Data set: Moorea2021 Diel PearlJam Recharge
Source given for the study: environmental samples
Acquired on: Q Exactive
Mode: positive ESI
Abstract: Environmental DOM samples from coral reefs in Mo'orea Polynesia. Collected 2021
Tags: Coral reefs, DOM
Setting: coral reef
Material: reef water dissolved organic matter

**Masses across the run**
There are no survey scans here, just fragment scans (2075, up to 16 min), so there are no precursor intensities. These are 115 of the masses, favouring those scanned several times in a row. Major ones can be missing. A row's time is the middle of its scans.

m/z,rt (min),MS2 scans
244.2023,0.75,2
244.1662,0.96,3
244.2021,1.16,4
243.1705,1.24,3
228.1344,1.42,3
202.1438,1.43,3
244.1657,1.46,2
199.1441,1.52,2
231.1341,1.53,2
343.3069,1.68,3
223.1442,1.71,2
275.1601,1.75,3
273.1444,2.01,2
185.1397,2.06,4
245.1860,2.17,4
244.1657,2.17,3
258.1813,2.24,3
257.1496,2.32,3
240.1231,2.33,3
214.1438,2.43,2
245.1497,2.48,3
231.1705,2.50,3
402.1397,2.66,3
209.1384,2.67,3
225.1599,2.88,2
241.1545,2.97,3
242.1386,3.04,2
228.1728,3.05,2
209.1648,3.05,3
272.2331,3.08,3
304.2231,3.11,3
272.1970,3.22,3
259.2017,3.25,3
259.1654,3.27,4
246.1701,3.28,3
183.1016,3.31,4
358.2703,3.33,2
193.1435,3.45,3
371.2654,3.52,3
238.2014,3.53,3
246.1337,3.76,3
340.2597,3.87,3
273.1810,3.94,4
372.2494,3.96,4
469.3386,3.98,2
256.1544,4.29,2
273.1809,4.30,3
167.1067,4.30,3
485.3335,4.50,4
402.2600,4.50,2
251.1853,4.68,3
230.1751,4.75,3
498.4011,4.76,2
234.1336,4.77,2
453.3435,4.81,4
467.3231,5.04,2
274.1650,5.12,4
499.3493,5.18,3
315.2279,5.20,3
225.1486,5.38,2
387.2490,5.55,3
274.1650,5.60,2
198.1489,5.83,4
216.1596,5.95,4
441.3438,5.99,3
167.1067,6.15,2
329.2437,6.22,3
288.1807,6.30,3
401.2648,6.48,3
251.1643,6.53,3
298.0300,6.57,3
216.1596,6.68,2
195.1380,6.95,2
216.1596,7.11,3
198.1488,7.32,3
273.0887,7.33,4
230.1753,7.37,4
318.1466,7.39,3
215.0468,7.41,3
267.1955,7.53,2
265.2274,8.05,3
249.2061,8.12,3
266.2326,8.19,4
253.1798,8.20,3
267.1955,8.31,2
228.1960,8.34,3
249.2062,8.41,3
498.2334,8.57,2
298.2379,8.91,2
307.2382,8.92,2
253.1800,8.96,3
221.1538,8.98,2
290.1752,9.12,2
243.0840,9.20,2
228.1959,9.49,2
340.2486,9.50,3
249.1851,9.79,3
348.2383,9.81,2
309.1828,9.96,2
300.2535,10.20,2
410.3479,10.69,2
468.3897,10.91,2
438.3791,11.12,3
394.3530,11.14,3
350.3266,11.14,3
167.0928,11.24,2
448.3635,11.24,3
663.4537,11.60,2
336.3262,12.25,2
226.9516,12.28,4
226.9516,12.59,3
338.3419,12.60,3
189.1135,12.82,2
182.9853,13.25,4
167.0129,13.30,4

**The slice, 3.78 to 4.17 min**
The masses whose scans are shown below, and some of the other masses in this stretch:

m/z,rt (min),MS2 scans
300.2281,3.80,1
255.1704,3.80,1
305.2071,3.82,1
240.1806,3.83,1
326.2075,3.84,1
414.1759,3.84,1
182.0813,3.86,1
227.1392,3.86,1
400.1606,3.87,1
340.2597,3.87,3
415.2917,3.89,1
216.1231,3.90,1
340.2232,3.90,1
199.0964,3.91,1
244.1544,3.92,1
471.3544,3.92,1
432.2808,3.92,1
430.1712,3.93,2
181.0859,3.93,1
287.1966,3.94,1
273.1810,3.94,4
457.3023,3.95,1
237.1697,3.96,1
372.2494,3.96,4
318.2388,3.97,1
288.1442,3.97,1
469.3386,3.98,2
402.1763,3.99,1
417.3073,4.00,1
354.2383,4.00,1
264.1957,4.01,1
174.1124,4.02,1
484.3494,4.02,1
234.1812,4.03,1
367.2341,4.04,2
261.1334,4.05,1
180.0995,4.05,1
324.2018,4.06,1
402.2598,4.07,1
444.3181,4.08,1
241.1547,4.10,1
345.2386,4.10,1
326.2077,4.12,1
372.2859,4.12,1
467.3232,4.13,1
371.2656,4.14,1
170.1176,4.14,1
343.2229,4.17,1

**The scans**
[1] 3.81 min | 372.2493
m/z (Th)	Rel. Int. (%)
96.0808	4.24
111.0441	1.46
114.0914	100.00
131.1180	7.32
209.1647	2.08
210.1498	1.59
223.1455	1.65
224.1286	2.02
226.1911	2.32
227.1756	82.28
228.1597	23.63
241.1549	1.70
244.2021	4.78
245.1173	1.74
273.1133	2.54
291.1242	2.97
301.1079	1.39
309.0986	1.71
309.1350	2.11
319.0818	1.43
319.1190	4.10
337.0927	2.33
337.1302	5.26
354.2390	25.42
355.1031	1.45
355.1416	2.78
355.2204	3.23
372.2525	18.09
Likely formula C18H33N3O5 ([M+H]+, ion C18H34N3O5+).
Annotated peaks: 96.0808 = C6H10N+; 114.0914 = C6H12NO+; 131.1180 = C6H15N2O+; 227.1756 = C12H23N2O2+ (loss of C6H11NO3); 228.1597 = C12H22NO3+ (loss of C6H12N2O2); 244.2021 = C12H26N3O2+ (loss of C6H8O3); 354.2390 = C18H32N3O4+ (loss of H2O); 372.2525 = C18H34N3O5+ precursor

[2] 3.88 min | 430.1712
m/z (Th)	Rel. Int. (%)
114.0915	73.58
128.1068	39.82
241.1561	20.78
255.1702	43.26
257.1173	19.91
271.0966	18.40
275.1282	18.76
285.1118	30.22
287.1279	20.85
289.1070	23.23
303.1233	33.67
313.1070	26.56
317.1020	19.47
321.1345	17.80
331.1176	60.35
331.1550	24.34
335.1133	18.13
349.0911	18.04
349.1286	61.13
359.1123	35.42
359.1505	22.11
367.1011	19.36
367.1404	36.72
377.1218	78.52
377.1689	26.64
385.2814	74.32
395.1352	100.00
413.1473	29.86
Ion formula C19H28NO10+; adduct and structure open.
Annotated peaks: 257.1173 = C16H17O3+; 271.0966 = C16H15O4+; 275.1282 = C16H19O4+ (loss of C3H9NO6); 285.1118 = C17H17O4+; 287.1279 = C17H19O4+; 289.1070 = C16H17O5+; 303.1233 = C17H19O5+; 313.1070 = C18H17O5+; 317.1020 = C17H17O6+; 321.1345 = C17H21O6+ (loss of C2H7NO4); 331.1176 = C18H19O6+; 335.1133 = C17H19O7+; 349.0911 = C17H17O8+; 349.1286 = C18H21O7+; 359.1123 = C19H19O7+; 377.1689 = C16H27NO9+•; 395.1352 = C19H23O9+ (loss of H2O + NH3)

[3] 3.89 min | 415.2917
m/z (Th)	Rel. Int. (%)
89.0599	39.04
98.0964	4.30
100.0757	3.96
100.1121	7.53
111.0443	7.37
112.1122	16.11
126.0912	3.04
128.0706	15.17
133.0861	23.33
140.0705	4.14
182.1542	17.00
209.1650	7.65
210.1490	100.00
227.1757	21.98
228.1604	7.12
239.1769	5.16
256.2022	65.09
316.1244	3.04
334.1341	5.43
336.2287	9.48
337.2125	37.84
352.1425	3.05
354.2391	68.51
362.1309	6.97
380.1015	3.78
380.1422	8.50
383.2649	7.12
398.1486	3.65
Ion formula C20H39N4O5+; adduct and structure open.
Annotated peaks: 98.0964 = C6H12N+; 100.1121 = C6H14N+; 111.0443 = C6H7O2+; 112.1122 = C7H14N+; 128.0706 = C6H10NO2+; 140.0705 = C7H10NO2+; 182.1542 = C11H20NO+; 209.1650 = C12H21N2O+; 210.1490 = C12H20NO2+; 227.1757 = C12H23N2O2+ (loss of C8H16N2O3); 228.1604 = C12H22NO3+ (loss of C8H17N3O2); 256.2022 = C13H26N3O2+ (loss of C7H13NO3); 336.2287 = C18H30N3O3+; 337.2125 = C18H29N2O4+; 354.2391 = C18H32N3O4+ (loss of C2H7NO); 383.2649 = C19H35N4O4+ (loss of CH4O)

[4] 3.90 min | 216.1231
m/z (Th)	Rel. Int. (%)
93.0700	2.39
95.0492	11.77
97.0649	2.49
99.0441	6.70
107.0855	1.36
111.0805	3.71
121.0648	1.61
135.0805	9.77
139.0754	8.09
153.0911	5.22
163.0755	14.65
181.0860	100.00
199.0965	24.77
Ion formula C10H18NO4+; adduct and structure open.
Annotated peaks: 95.0492 = C6H7O+ (loss of C4H11NO3); 99.0441 = C5H7O2+ (loss of C5H11NO2); 135.0805 = C9H11O+; 139.0754 = C8H11O2+ (loss of C2H7NO2); 153.0911 = C9H13O2+ (loss of CH5NO2); 163.0755 = C10H11O2+ (loss of 2 H2O + NH3); 181.0860 = C10H13O3+ (loss of H2O + NH3); 199.0965 = C10H15O4+ (loss of NH3)

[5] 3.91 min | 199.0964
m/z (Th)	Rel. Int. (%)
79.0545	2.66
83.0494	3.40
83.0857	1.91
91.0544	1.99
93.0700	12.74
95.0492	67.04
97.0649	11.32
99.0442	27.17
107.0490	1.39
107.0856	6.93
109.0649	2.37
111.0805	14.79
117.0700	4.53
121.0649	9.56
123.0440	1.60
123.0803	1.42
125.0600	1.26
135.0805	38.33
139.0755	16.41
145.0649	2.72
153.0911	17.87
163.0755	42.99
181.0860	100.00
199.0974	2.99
Ion formula C10H15O4+; adduct and structure open.
Annotated peaks: 93.0700 = C7H9+ (loss of C3H6O4); 95.0492 = C6H7O+ (loss of C4H8O3); 97.0649 = C6H9O+ (loss of C4H6O3); 99.0442 = C5H7O2+ (loss of C5H8O2); 107.0856 = C8H11+ (loss of C2H4O4); 111.0805 = C7H11O+ (loss of C3H4O3); 117.0700 = C9H9+; 121.0649 = C8H9O+ (loss of C2H6O3); 135.0805 = C9H11O+ (loss of CH2O2 + H2O); 139.0755 = C8H11O2+ (loss of C2H4O2); 153.0911 = C9H13O2+ (loss of CH2O2); 163.0755 = C10H11O2+ (loss of 2 H2O); 181.0860 = C10H13O3+ (loss of H2O); 199.0974 = C10H15O4+ precursor

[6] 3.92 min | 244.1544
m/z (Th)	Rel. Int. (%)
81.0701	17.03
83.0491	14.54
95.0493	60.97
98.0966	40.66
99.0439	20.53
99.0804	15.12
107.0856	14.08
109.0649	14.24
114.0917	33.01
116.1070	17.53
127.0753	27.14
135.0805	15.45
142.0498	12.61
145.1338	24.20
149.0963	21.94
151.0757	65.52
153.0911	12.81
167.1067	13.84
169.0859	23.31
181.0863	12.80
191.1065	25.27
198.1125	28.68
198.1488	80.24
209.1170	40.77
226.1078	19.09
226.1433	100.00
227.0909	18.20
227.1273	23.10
Ion formula C12H22NO4+; adduct and structure open.
Annotated peaks: 81.0701 = C6H9+ (loss of C6H13NO4); 83.0491 = C5H7O+ (loss of C7H15NO3); 95.0493 = C6H7O+ (loss of C6H15NO3); 98.0966 = C6H12N+ (loss of C6H10O4); 99.0439 = C5H7O2+ (loss of C7H15NO2); 99.0804 = C6H11O+ (loss of C6H11NO3); 107.0856 = C8H11+ (loss of C4H11NO4); 109.0649 = C7H9O+ (loss of C5H13NO3); 114.0917 = C6H12NO+ (loss of C6H10O3); 116.1070 = C6H14NO+ (loss of C6H8O3); 127.0753 = C7H11O2+ (loss of C5H11NO2); 135.0805 = C9H11O+; 142.0498 = C6H8NO3+ (loss of C6H14O); 149.0963 = C10H13O+; 151.0757 = C9H11O2+; 153.0911 = C9H13O2+ (loss of C3H9NO2); 167.1067 = C10H15O2+ (loss of C2H7NO2); 169.0859 = C9H13O3+ (loss of C3H9NO); 181.0863 = C10H13O3+; 191.1065 = C12H15O2+ (loss of 2 H2O + NH3); 198.1125 = C10H16NO3+ (loss of C2H6O); 198.1488 = C11H20NO2+ (loss of CH2O2); 209.1170 = C12H17O3+ (loss of H2O + NH3); 226.1433 = C12H20NO3+ (loss of H2O); 227.1273 = C12H19O4+ (loss of NH3)

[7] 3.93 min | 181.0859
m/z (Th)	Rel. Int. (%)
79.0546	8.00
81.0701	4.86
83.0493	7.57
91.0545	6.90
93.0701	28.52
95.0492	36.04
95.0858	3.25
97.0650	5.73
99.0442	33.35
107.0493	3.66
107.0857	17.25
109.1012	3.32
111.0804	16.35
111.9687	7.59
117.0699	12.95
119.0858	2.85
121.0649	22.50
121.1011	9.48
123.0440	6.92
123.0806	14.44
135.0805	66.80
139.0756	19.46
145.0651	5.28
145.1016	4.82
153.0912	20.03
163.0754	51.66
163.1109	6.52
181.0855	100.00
Ion formula C10H13O3+; adduct and structure open. Possibly formed in the source.
Annotated peaks: 79.0546 = C6H7+ (loss of C4H6O3); 81.0701 = C6H9+ (loss of C4H4O3); 83.0493 = C5H7O+ (loss of C5H6O2); 91.0545 = C7H7+ (loss of C3H6O3); 93.0701 = C7H9+ (loss of C3H4O3); 95.0492 = C6H7O+ (loss of C4H6O2); 95.0858 = C7H11+ (loss of C3H2O3); 97.0650 = C6H9O+ (loss of C4H4O2); 99.0442 = C5H7O2+ (loss of C5H6O); 107.0493 = C7H7O+ (loss of C3H6O2); 107.0857 = C8H11+ (loss of C2H2O3); 109.1012 = C8H13+ (loss of C2O3); 111.0804 = C7H11O+ (loss of C3H2O2); 117.0699 = C9H9+ (loss of CH2O2 + H2O); 119.0858 = C9H11+ (loss of CH2O3); 121.0649 = C8H9O+ (loss of C2H4O2); 123.0440 = C7H7O2+ (loss of C3H6O); 123.0806 = C8H11O+ (loss of C2H2O2); 135.0805 = C9H11O+ (loss of CH2O2); 139.0756 = C8H11O2+ (loss of C2H2O); 145.0651 = C10H9O+ (loss of 2 H2O); 153.0912 = C9H13O2+ (loss of CO); 163.0754 = C10H11O2+ (loss of H2O); 181.0855 = C10H13O3+ precursor

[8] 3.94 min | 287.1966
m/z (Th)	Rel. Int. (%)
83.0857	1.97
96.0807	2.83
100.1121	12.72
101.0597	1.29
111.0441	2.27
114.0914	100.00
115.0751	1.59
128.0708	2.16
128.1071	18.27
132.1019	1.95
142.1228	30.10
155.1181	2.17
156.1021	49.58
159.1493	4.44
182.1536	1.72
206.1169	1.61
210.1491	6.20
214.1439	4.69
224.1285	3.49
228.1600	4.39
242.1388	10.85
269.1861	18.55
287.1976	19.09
Likely formula C14H26N2O4 ([M+H]+, ion C14H27N2O4+). Class: Fatty Acyls. This scan alone may not settle the call.
Ranked candidates for C14H26N2O4 [M+H]+: CC(=O)NCCCCCCNC(=O)CCCCC(=O)O (in silico), p=0.15; not listed, p=0.85
Annotated peaks: 100.1121 = C6H14N+ (loss of C8H13NO4); 114.0914 = C6H12NO+ (loss of C8H15NO3); 128.1071 = C7H14NO+ (loss of C7H13NO3); 142.1228 = C8H16NO+ (loss of C6H11NO3); 156.1021 = C8H14NO2+ (loss of C6H13NO2); 159.1493 = C8H19N2O+ (loss of C6H8O3); 210.1491 = C12H20NO2+ (loss of C2H7NO2); 214.1439 = C11H20NO3+ (loss of C3H7NO); 228.1600 = C12H22NO3+ (loss of C2H5NO); 242.1388 = C12H20NO4+ (loss of C2H7N); 269.1861 = C14H25N2O3+ (loss of H2O); 287.1976 = C14H27N2O4+ precursor

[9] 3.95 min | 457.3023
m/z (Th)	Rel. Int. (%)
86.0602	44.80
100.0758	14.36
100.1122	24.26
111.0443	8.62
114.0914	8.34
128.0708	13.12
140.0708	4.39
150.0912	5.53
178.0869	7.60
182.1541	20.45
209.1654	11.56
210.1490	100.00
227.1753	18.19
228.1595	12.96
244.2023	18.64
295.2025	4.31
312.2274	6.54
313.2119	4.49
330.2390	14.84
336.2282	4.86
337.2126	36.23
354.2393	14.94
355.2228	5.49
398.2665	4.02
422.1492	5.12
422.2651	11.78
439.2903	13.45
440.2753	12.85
Likely formula C22H40N4O6 ([M+H]+, ion C22H41N4O6+). Class: Carboxylic acids and derivatives.
Ranked candidates for C22H40N4O6 [M+H]+: NC(=O)CCCCC(=O)NCCCCCCNC(=O)CCCCC(=O)NCCCC(=O)O (in silico), p=0.16; not listed, p=0.84
Annotated peaks: 86.0602 = C4H8NO+; 100.0758 = C5H10NO+; 100.1122 = C6H14N+; 111.0443 = C6H7O2+; 114.0914 = C6H12NO+; 128.0708 = C6H10NO2+; 140.0708 = C7H10NO2+; 150.0912 = C9H12NO+; 178.0869 = C10H12NO2+; 182.1541 = C11H20NO+; 209.1654 = C12H21N2O+; 210.1490 = C12H20NO2+; 227.1753 = C12H23N2O2+; 228.1595 = C12H22NO3+; 244.2023 = C12H26N3O2+; 295.2025 = C16H27N2O3+ (loss of C6H14N2O3); 312.2274 = C16H30N3O3+ (loss of C6H11NO3); 313.2119 = C16H29N2O4+ (loss of C6H12N2O2); 330.2390 = C16H32N3O4+ (loss of C6H9NO2); 336.2282 = C18H30N3O3+ (loss of C4H11NO3); 337.2126 = C18H29N2O4+ (loss of C4H12N2O2); 354.2393 = C18H32N3O4+ (loss of C4H9NO2); 355.2228 = C18H31N2O5+ (loss of C4H10N2O); 422.2651 = C22H36N3O5+ (loss of H2O + NH3); 440.2753 = C22H38N3O6+ (loss of NH3)

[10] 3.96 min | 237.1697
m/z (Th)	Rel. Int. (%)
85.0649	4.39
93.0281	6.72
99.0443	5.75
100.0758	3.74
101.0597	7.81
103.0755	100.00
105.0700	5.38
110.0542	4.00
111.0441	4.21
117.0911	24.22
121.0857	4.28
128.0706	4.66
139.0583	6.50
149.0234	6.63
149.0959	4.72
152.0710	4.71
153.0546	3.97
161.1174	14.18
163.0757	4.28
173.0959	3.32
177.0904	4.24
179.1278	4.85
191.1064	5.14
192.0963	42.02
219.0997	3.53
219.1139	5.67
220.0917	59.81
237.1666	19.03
Likely formula C11H24O5 ([M+H]+, ion C11H25O5+). Class: Organooxygen compounds.
Annotated peaks: 85.0649 = C5H9O+; 99.0443 = C5H7O2+; 101.0597 = C5H9O2+; 103.0755 = C5H11O2+ (loss of C6H14O3); 105.0700 = C8H9+; 111.0441 = C6H7O2+; 117.0911 = C6H13O2+ (loss of C5H12O3); 121.0857 = C5H13O3+ (loss of C6H12O2); 149.0959 = C10H13O+; 161.1174 = C8H17O3+ (loss of C3H8O2); 179.1278 = C8H19O4+ (loss of C3H6O)

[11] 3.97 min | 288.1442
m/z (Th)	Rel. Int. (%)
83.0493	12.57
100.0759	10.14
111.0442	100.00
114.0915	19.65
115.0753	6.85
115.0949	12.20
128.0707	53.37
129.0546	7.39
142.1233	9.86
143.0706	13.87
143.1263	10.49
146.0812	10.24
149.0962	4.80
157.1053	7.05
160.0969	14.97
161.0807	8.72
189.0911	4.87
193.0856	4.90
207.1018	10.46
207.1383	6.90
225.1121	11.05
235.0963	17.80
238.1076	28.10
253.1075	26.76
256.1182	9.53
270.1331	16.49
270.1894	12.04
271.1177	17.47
Ion formula C13H22NO6+; adduct and structure open.
Annotated peaks: 83.0493 = C5H7O+; 100.0759 = C5H10NO+ (loss of C8H12O5); 111.0442 = C6H7O2+ (loss of C7H15NO4); 114.0915 = C6H12NO+ (loss of C7H10O5); 115.0753 = C6H11O2+ (loss of C7H11NO4); 128.0707 = C6H10NO2+ (loss of C7H12O4); 129.0546 = C6H9O3+ (loss of C7H13NO3); 142.1233 = C8H16NO+ (loss of C5H6O5); 143.0706 = C7H11O3+ (loss of C6H11NO3); 146.0812 = C6H12NO3+ (loss of C7H10O3); 149.0962 = C10H13O+ (loss of C3H9NO5); 160.0969 = C7H14NO3+ (loss of C6H8O3); 161.0807 = C7H13O4+ (loss of C6H9NO2); 189.0911 = C12H13O2+; 193.0856 = C11H13O3+; 207.1018 = C12H15O3+; 225.1121 = C12H17O4+ (loss of CH5NO2); 235.0963 = C13H15O4+ (loss of 2 H2O + NH3); 238.1076 = C12H16NO4+; 253.1075 = C13H17O5+ (loss of H2O + NH3); 256.1182 = C12H18NO5+ (loss of CH4O); 270.1331 = C13H20NO5+ (loss of H2O); 271.1177 = C13H19O6+ (loss of NH3)

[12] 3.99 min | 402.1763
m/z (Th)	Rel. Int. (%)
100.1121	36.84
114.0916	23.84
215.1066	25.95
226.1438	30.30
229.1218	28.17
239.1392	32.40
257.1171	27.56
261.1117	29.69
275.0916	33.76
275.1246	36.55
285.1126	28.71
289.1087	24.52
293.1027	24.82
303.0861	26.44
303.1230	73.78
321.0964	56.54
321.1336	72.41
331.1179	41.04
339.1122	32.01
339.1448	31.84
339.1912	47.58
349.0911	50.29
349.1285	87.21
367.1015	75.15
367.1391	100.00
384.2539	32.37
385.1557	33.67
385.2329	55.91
Likely metal adduct ion.

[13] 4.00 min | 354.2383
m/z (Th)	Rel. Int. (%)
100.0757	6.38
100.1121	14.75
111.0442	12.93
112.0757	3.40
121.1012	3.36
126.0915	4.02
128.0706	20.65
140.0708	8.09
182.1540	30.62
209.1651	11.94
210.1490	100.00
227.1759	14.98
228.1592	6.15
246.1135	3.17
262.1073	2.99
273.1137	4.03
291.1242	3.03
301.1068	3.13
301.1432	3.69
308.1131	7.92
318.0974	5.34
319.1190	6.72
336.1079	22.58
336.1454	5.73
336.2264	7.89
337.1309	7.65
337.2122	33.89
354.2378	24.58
Ion formula C18H32N3O4+; adduct and structure open.
Annotated peaks: 100.0757 = C5H10NO+; 100.1121 = C6H14N+; 111.0442 = C6H7O2+; 126.0915 = C7H12NO+; 128.0706 = C6H10NO2+; 140.0708 = C7H10NO2+; 182.1540 = C11H20NO+ (loss of C7H12N2O3); 209.1651 = C12H21N2O+ (loss of C6H11NO3); 210.1490 = C12H20NO2+ (loss of C6H12N2O2); 227.1759 = C12H23N2O2+ (loss of C6H9NO2); 228.1592 = C12H22NO3+ (loss of C6H10N2O); 337.2122 = C18H29N2O4+ (loss of NH3); 354.2378 = C18H32N3O4+ precursor

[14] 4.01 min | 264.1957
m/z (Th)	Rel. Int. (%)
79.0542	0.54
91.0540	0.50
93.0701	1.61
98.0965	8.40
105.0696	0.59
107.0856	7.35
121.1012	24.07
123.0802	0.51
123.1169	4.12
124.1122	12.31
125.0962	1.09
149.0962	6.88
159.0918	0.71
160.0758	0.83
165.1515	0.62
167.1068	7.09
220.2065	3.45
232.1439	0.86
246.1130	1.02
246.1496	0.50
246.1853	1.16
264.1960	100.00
Ion formula C16H26NO2+; adduct and structure open.
Annotated peaks: 93.0701 = C7H9+ (loss of C9H17NO2); 98.0965 = C6H12N+ (loss of C10H14O2); 107.0856 = C8H11+ (loss of C8H15NO2); 121.1012 = C9H13+ (loss of C7H13NO2); 123.1169 = C9H15+ (loss of C7H11NO2); 124.1122 = C8H14N+ (loss of C8H12O2); 125.0962 = C8H13O+ (loss of C8H13NO); 149.0962 = C10H13O+ (loss of C6H13NO); 167.1068 = C10H15O2+ (loss of C6H11N); 220.2065 = C15H26N+ (loss of CO2); 246.1853 = C16H24NO+ (loss of H2O); 264.1960 = C16H26NO2+ precursor

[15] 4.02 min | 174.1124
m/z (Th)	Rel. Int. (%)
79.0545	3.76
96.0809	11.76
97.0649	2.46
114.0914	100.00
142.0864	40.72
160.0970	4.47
Likely formula C8H15NO3 ([M+H]+, ion C8H16NO3+).
Annotated peaks: 96.0809 = C6H10N+ (loss of C2H6O3); 114.0914 = C6H12NO+ (loss of C2H4O2); 142.0864 = C7H12NO2+ (loss of CH4O); 160.0970 = C7H14NO3+ (loss of CH2)

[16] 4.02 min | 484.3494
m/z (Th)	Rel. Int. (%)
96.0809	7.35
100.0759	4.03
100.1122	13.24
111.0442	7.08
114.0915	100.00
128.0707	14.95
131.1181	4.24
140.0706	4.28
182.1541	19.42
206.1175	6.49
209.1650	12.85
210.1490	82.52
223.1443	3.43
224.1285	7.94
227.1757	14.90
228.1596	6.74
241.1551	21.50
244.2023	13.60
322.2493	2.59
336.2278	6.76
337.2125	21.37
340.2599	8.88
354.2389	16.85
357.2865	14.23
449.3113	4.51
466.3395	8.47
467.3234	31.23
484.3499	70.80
Likely formula C24H45N5O5 ([M+H]+, ion C24H46N5O5+).
Annotated peaks: 96.0809 = C6H10N+; 100.0759 = C5H10NO+; 100.1122 = C6H14N+; 111.0442 = C6H7O2+; 114.0915 = C6H12NO+; 128.0707 = C6H10NO2+; 131.1181 = C6H15N2O+; 140.0706 = C7H10NO2+; 182.1541 = C11H20NO+; 206.1175 = C12H16NO2+; 209.1650 = C12H21N2O+; 210.1490 = C12H20NO2+; 224.1285 = C12H18NO3+; 227.1757 = C12H23N2O2+; 228.1596 = C12H22NO3+; 241.1551 = C12H21N2O3+; 244.2023 = C12H26N3O2+; 336.2278 = C18H30N3O3+ (loss of C6H16N2O2); 337.2125 = C18H29N2O4+ (loss of C6H17N3O); 340.2599 = C18H34N3O3+ (loss of C6H12N2O2); 354.2389 = C18H32N3O4+ (loss of C6H14N2O); 357.2865 = C18H37N4O3+ (loss of C6H9NO2); 449.3113 = C24H41N4O4+ (loss of H2O + NH3); 466.3395 = C24H44N5O4+ (loss of H2O); 467.3234 = C24H43N4O5+ (loss of NH3); 484.3499 = C24H46N5O5+ precursor

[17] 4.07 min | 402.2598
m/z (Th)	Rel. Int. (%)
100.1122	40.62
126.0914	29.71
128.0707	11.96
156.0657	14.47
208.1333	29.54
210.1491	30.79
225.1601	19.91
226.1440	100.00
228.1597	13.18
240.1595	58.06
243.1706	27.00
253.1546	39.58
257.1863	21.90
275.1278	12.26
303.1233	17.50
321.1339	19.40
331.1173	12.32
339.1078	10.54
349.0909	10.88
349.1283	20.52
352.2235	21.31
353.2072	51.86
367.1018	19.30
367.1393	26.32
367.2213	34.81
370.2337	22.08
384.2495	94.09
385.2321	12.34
Likely formula C19H35N3O6 ([M+H]+, ion C19H36N3O6+).
Annotated peaks: 100.1122 = C6H14N+; 126.0914 = C7H12NO+; 128.0707 = C6H10NO2+; 156.0657 = C7H10NO3+; 208.1333 = C12H18NO2+ (loss of C7H18N2O4); 210.1491 = C12H20NO2+ (loss of C7H16N2O4); 225.1601 = C12H21N2O2+ (loss of C7H15NO4); 226.1440 = C12H20NO3+ (loss of C7H16N2O3); 228.1597 = C12H22NO3+ (loss of C7H14N2O3); 240.1595 = C13H22NO3+ (loss of C6H14N2O3); 243.1706 = C12H23N2O3+ (loss of C7H13NO3); 253.1546 = C13H21N2O3+ (loss of C6H15NO3); 257.1863 = C13H25N2O3+ (loss of C6H11NO3); 352.2235 = C18H30N3O4+; 353.2072 = C18H29N2O5+; 370.2337 = C18H32N3O5+ (loss of CH4O); 384.2495 = C19H34N3O5+ (loss of H2O)

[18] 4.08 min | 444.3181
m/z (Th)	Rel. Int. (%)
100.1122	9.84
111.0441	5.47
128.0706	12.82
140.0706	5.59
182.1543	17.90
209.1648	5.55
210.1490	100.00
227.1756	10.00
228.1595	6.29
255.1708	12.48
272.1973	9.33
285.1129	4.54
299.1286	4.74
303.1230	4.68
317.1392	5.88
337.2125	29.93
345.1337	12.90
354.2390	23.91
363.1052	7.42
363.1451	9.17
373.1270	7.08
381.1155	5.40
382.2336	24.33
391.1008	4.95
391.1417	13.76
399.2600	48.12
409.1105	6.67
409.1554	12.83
Precursor loses C2H7N to 399.2600. By mass alone: 140.0706 C7H10NO2+, 128.0706 C6H10NO2+, 111.0441 C6H7O2+, 100.1122 C6H14N+.

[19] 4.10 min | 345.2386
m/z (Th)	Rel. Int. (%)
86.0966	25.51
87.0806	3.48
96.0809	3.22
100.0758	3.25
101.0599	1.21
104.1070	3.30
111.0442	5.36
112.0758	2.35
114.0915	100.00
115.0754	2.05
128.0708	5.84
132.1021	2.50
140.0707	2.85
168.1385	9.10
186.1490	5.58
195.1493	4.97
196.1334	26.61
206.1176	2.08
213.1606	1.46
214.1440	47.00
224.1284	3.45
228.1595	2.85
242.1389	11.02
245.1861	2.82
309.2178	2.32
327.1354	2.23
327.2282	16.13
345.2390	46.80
Likely formula C17H32N2O5 ([M+H]+, ion C17H33N2O5+). Class: Fatty Acyls.
Annotated peaks: 86.0966 = C5H12N+; 111.0442 = C6H7O2+; 114.0915 = C6H12NO+; 128.0708 = C6H10NO2+; 168.1385 = C10H18NO+ (loss of C7H15NO4); 186.1490 = C10H20NO2+ (loss of C7H13NO3); 195.1493 = C11H19N2O+ (loss of C6H14O4); 196.1334 = C11H18NO2+ (loss of C6H15NO3); 214.1440 = C11H20NO3+ (loss of C6H13NO2); 242.1389 = C12H20NO4+ (loss of C5H13NO); 327.2282 = C17H31N2O4+ (loss of H2O); 345.2390 = C17H33N2O5+ precursor

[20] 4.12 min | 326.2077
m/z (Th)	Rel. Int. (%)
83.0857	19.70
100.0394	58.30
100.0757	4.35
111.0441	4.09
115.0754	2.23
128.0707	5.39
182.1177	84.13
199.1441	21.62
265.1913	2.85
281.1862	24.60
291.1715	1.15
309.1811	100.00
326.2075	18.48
Ion formula C16H28N3O4+; adduct and structure open. Class: Carboxylic acids and derivatives.
Annotated peaks: 83.0857 = C6H11+; 100.0394 = C4H6NO2+; 100.0757 = C5H10NO+; 111.0441 = C6H7O2+; 128.0707 = C6H10NO2+ (loss of C10H18N2O2); 182.1177 = C10H16NO2+ (loss of C6H12N2O2); 199.1441 = C10H19N2O2+ (loss of C6H9NO2); 281.1862 = C15H25N2O3+ (loss of CH3NO); 309.1811 = C16H25N2O4+ (loss of NH3); 326.2075 = C16H28N3O4+ precursor

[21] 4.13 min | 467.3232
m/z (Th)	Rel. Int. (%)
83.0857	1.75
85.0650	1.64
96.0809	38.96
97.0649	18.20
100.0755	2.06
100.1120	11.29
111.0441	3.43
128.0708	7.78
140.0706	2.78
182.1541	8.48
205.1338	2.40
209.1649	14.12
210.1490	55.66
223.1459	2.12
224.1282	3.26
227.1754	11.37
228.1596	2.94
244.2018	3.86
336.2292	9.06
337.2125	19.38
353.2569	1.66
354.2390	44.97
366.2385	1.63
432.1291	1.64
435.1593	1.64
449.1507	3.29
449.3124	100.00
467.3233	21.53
Likely formula C24H42N4O5 ([M+H]+, ion C24H43N4O5+). Class: Lactams.
Annotated peaks: 96.0809 = C6H10N+; 97.0649 = C6H9O+; 100.1120 = C6H14N+; 128.0708 = C6H10NO2+; 182.1541 = C11H20NO+; 209.1649 = C12H21N2O+; 210.1490 = C12H20NO2+; 227.1754 = C12H23N2O2+; 336.2292 = C18H30N3O3+ (loss of C6H13NO2); 337.2125 = C18H29N2O4+ (loss of C6H14N2O); 354.2390 = C18H32N3O4+ (loss of C6H11NO); 449.3124 = C24H41N4O4+ (loss of H2O); 467.3233 = C24H43N4O5+ precursor

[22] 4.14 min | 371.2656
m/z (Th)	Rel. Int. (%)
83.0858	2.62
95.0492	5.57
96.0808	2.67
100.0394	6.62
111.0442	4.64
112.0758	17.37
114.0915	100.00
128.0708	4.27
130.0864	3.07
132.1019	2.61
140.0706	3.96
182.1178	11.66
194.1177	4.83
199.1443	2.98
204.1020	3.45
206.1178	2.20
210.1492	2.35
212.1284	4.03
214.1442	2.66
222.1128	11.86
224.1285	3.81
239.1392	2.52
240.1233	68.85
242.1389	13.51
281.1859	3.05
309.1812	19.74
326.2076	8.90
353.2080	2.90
By mass alone: 114.0915 C6H12NO+, 112.0758 C6H10NO+, 100.0394 C4H6NO2+, 95.0492 C6H7O+. Formula candidates: C18H35N4O4+ 0.38.

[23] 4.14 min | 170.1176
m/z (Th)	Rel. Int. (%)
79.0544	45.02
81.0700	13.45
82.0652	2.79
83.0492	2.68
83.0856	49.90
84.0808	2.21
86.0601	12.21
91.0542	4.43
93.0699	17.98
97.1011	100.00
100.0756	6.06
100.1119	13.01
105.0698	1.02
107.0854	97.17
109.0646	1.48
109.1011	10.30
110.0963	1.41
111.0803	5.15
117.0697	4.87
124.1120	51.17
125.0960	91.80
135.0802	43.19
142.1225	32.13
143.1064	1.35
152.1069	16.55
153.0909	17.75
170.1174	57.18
Ion formula C9H16NO2+; adduct and structure open.
Annotated peaks: 79.0544 = C6H7+ (loss of C3H9NO2); 81.0700 = C6H9+ (loss of C3H7NO2); 83.0856 = C6H11+ (loss of C3H5NO2); 86.0601 = C4H8NO+ (loss of C5H8O); 91.0542 = C7H7+; 93.0699 = C7H9+ (loss of C2H7NO2); 97.1011 = C7H13+ (loss of C2H3NO2); 100.0756 = C5H10NO+ (loss of C4H6O); 100.1119 = C6H14N+ (loss of C3H2O2); 107.0854 = C8H11+ (loss of CH5NO2); 109.1011 = C8H13+ (loss of CH3NO2); 111.0803 = C7H11O+ (loss of C2H5NO); 117.0697 = C9H9+ (loss of 2 H2O + NH3); 124.1120 = C8H14N+ (loss of CH2O2); 125.0960 = C8H13O+ (loss of CH3NO); 135.0802 = C9H11O+ (loss of H2O + NH3); 142.1225 = C8H16NO+ (loss of CO); 152.1069 = C9H14NO+ (loss of H2O); 153.0909 = C9H13O2+ (loss of NH3); 170.1174 = C9H16NO2+ precursor

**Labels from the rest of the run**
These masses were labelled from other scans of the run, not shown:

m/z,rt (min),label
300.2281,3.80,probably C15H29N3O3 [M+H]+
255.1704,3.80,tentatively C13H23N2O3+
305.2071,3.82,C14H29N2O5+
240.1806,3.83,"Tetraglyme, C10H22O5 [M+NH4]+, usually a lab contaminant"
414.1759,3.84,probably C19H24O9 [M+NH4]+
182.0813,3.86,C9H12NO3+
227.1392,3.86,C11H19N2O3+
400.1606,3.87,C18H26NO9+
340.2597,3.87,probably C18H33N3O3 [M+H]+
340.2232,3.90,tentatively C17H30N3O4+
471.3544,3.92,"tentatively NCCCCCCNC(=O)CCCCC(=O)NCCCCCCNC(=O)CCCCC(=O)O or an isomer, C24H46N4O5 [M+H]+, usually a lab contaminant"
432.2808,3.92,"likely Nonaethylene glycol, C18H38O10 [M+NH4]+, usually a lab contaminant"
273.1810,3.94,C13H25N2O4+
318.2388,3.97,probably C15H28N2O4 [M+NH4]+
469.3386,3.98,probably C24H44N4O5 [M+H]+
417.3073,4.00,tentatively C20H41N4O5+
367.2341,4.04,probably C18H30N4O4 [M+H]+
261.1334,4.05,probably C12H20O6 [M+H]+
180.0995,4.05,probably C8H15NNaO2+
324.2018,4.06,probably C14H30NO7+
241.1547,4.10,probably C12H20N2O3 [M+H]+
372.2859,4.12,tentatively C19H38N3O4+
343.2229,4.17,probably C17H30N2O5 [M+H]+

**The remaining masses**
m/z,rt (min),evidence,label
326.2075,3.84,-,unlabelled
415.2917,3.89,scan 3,C20H39N4O5+
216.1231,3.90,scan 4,C10H18NO4+
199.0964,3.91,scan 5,C10H15O4+
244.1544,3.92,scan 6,C12H22NO4+
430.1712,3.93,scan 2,C19H28NO10+
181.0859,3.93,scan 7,C10H13O3+
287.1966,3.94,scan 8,probably C14H26N2O4 [M+H]+
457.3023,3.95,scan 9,probably C22H40N4O6 [M+H]+
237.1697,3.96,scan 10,probably C11H24O5 [M+H]+
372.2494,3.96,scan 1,probably C18H33N3O5 [M+H]+
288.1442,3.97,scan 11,C13H22NO6+
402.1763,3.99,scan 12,probably a metal adduct ion
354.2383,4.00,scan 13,C18H32N3O4+
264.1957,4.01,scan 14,C16H26NO2+
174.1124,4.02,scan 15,probably C8H15NO3 [M+H]+
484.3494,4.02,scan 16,probably C24H45N5O5 [M+H]+
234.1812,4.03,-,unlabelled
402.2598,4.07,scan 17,probably C19H35N3O6 [M+H]+
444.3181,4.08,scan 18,unlabelled
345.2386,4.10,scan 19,probably C17H32N2O5 [M+H]+
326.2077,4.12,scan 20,C16H28N3O4+
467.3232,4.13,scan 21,probably C24H42N4O5 [M+H]+
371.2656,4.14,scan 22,unlabelled
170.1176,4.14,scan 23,C9H16NO2+